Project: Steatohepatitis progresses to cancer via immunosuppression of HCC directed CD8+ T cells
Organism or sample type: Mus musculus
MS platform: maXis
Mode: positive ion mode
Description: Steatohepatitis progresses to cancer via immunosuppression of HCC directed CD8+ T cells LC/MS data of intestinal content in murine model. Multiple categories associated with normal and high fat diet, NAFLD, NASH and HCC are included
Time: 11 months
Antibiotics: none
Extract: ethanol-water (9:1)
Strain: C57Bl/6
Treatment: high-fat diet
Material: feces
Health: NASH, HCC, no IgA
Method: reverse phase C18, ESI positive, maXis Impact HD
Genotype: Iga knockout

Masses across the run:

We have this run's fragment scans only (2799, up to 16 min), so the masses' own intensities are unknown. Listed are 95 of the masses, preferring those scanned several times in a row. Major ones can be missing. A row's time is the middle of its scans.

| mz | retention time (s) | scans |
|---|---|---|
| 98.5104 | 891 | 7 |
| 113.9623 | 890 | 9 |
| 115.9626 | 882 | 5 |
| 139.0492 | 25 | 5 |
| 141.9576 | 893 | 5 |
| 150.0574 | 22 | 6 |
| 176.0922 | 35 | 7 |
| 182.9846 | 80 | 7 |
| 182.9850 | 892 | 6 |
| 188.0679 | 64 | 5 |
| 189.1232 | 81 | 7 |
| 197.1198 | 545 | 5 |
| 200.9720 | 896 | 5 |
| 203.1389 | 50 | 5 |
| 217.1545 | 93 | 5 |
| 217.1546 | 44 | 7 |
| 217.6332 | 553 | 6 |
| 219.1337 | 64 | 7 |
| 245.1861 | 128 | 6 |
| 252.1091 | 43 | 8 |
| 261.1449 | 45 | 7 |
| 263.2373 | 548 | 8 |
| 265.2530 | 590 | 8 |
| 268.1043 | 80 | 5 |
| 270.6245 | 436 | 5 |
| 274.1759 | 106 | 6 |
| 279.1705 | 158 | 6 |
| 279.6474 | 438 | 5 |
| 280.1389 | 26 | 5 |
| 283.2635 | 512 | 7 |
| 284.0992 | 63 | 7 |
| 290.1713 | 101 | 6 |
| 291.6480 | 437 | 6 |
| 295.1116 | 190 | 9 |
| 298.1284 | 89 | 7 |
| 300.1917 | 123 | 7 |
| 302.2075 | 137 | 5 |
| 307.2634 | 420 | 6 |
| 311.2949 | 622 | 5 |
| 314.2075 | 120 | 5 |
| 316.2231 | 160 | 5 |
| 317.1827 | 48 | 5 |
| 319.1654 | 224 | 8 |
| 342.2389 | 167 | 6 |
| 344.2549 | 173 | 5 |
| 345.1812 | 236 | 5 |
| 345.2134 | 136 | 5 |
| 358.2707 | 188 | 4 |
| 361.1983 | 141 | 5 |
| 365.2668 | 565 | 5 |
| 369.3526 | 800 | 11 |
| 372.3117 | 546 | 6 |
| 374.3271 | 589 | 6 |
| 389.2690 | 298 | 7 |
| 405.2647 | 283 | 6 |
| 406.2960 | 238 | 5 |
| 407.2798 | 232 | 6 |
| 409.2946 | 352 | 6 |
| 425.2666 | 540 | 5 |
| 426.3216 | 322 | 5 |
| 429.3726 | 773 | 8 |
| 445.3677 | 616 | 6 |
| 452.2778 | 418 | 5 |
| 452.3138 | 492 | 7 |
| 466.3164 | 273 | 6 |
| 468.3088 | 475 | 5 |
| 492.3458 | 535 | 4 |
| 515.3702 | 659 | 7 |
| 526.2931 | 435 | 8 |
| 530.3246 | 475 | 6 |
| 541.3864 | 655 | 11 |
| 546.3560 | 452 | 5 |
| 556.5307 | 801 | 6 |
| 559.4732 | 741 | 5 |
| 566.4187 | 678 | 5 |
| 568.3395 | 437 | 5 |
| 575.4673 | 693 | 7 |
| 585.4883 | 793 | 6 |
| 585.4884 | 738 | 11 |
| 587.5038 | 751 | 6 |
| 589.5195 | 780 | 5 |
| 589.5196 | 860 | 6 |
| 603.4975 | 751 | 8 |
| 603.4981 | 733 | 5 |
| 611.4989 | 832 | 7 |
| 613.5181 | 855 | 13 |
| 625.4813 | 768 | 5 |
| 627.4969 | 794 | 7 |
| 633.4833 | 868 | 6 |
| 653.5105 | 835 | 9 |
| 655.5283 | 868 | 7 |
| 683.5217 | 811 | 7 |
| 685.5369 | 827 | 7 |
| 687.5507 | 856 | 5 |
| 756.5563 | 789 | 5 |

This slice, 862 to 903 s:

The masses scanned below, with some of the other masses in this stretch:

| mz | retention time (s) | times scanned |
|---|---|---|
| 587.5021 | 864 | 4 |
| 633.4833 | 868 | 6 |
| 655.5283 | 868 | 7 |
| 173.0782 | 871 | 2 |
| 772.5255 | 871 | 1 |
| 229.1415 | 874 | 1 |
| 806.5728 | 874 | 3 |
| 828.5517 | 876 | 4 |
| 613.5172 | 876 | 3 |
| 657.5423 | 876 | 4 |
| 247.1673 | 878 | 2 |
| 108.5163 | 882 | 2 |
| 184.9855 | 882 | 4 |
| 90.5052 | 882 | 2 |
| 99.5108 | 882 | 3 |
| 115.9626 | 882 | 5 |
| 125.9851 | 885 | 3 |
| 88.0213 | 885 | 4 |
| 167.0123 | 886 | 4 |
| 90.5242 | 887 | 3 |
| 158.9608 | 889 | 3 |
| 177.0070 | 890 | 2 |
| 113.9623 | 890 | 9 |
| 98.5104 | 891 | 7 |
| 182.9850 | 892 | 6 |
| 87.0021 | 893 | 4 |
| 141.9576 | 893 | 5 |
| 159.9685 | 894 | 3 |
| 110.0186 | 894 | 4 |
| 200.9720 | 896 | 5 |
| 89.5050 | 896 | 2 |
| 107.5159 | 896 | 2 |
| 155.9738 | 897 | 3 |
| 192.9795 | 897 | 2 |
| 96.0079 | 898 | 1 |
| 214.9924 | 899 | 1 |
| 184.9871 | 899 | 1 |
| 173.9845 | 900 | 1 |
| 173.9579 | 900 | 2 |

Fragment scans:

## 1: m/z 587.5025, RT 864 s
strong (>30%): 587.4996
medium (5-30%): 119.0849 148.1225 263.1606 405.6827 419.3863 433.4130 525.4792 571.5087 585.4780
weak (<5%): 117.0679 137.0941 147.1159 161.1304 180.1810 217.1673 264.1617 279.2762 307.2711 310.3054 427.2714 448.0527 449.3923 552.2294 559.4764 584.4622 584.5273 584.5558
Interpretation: Tentative composition C38H67O4+. A better scan would help confirm this.

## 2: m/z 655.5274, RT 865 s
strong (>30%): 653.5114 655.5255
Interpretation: Tentative composition C40H72NaO5+. A better scan would help confirm this.

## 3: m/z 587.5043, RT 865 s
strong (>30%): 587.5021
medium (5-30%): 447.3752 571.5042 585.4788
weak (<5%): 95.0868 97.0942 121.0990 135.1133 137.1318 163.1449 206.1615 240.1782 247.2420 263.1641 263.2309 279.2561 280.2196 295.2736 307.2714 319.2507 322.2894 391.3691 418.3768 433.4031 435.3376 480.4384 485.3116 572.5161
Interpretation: Tentative composition C38H67O4+.

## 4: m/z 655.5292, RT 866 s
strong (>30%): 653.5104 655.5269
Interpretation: Tentative composition C40H72NaO5+. A better scan would help confirm this.

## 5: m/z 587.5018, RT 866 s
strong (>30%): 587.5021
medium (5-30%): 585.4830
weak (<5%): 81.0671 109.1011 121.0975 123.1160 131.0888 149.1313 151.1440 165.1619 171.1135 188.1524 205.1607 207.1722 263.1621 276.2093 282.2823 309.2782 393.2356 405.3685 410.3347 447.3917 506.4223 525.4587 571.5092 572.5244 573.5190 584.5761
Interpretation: Tentative composition C38H67O4+. A better scan would help confirm this.

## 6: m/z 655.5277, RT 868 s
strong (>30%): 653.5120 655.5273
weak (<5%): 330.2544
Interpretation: Tentative composition C40H72NaO5+.

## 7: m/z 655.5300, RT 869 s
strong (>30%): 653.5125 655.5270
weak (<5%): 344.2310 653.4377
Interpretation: Tentative composition C40H72NaO5+.

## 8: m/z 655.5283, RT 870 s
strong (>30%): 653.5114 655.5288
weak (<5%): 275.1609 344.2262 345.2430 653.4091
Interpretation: Tentative composition C40H72NaO5+.

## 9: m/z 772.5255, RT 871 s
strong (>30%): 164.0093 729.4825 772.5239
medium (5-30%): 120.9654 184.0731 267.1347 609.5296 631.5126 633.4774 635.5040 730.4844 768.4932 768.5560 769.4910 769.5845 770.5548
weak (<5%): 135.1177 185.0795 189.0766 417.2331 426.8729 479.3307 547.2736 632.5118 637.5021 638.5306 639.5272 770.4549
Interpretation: Tentative composition C43H76NNaO7P+. Confidence 0.75.
Assigned peaks: 772.5239 = C43H76NNaO7P+ (precursor); 729.4825 = C41H71NaO7P+; 635.5040 = C42H67O4+; 185.0795 = C9H13O4+

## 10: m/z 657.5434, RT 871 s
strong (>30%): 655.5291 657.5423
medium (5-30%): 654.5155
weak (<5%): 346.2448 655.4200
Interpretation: Tentative composition C40H74NaO5+. A better scan would help confirm this.

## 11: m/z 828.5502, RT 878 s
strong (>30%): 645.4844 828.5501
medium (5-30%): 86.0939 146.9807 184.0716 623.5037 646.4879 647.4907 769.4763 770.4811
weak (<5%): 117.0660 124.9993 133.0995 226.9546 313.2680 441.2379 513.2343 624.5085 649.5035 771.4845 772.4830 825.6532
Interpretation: Composition C46H80NNaO8P+; not identified further. Confidence 0.98.
Assigned peaks: 828.5501 = C46H80NNaO8P+ (precursor); 769.4763 = C43H71NaO8P+; 513.2343 = C27H39NaO6P+; 146.9807 = C2H5NaO4P+

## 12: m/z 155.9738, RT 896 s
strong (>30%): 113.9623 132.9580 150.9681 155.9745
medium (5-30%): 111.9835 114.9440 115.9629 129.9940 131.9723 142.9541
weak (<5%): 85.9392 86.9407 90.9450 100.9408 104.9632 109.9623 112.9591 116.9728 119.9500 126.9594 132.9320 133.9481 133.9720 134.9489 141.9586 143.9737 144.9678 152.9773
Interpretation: Likely inorganic or metal-containing ion. Confidence 0.80.

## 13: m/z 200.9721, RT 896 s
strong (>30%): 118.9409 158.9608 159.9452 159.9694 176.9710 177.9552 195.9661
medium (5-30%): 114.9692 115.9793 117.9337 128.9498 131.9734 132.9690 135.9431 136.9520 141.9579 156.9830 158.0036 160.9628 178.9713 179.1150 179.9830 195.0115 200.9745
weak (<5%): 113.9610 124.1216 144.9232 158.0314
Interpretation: Likely inorganic or metal-containing ion. Confidence 0.80.

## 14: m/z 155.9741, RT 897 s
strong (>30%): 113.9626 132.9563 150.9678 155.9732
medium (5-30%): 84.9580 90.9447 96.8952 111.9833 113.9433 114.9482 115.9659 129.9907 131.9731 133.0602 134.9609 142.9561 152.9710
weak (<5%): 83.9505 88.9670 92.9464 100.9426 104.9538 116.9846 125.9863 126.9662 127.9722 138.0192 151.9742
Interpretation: Likely inorganic or metal-containing ion. Confidence 0.80.

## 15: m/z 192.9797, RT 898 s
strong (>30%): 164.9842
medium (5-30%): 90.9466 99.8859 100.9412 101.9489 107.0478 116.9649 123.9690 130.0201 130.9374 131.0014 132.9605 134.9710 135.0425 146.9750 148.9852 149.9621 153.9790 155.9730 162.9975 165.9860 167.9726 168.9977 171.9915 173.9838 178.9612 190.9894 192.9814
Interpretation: Likely inorganic or metal-containing ion. Confidence 0.65.

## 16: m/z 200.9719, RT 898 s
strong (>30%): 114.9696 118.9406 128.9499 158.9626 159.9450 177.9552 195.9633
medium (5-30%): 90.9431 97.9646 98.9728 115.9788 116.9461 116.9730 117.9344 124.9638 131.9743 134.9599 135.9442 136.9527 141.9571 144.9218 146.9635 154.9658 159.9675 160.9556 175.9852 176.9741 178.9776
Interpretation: Likely inorganic or metal-containing ion. Confidence 0.80.

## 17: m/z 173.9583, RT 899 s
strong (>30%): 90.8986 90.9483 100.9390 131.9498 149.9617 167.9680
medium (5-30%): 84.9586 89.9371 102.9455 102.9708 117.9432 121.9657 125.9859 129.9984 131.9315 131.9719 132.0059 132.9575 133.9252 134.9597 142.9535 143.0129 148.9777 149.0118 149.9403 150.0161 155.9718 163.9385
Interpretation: Likely inorganic or metal-containing ion. Confidence 0.65.

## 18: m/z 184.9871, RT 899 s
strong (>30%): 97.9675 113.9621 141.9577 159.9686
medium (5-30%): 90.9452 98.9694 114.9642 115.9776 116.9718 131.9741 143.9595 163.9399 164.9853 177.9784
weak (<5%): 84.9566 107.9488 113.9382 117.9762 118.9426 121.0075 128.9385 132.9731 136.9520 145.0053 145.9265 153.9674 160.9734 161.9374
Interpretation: Likely inorganic or metal-containing ion. Confidence 0.80.

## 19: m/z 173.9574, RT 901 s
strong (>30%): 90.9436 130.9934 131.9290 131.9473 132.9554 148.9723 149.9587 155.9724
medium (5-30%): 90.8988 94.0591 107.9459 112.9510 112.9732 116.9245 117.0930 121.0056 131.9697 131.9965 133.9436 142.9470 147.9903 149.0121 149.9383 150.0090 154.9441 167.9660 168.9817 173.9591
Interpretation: Likely inorganic or metal-containing ion. Confidence 0.65.

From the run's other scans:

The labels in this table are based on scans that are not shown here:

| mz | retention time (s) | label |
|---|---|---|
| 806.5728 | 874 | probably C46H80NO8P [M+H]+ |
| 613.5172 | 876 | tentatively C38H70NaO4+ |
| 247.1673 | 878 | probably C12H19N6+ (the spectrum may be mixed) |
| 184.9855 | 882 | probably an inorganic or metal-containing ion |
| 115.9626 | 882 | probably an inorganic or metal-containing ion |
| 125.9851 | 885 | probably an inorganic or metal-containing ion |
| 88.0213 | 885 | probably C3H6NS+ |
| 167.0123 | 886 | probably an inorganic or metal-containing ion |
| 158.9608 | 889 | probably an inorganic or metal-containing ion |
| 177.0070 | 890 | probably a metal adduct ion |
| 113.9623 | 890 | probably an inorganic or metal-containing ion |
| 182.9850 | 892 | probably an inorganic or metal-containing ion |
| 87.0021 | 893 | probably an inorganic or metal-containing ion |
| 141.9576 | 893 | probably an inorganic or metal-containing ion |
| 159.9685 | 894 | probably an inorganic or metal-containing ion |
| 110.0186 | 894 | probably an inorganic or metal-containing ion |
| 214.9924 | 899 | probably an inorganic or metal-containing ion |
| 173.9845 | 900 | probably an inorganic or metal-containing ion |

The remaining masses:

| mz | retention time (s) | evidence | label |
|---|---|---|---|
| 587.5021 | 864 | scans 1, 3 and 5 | tentatively C38H67O4+ |
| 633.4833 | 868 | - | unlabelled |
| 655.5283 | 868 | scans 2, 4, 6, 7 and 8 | tentatively C40H72NaO5+ |
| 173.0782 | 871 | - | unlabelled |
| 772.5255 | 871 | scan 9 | tentatively C43H76NNaO7P+ |
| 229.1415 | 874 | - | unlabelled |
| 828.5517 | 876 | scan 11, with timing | probably [M+Na]+ of the molecule that gives 806.5728 (C46H80NO8P) |
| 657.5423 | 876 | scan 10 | tentatively C40H74NaO5+ |
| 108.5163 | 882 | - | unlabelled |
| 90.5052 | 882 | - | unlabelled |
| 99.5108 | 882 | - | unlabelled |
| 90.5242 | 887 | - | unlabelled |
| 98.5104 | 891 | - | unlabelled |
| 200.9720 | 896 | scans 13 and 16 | probably an inorganic or metal-containing ion |
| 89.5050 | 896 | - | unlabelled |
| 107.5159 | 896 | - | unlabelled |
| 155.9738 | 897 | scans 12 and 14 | probably an inorganic or metal-containing ion |
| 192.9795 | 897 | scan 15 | probably an inorganic or metal-containing ion |
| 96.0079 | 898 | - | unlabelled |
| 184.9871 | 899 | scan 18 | probably an inorganic or metal-containing ion |
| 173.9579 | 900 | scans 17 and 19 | probably an inorganic or metal-containing ion |

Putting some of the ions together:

- At 874 s, 2 masses probably come from one molecule, C46H80NO8P: 806.5728 [M+H]+ and 828.5517 [M+Na]+.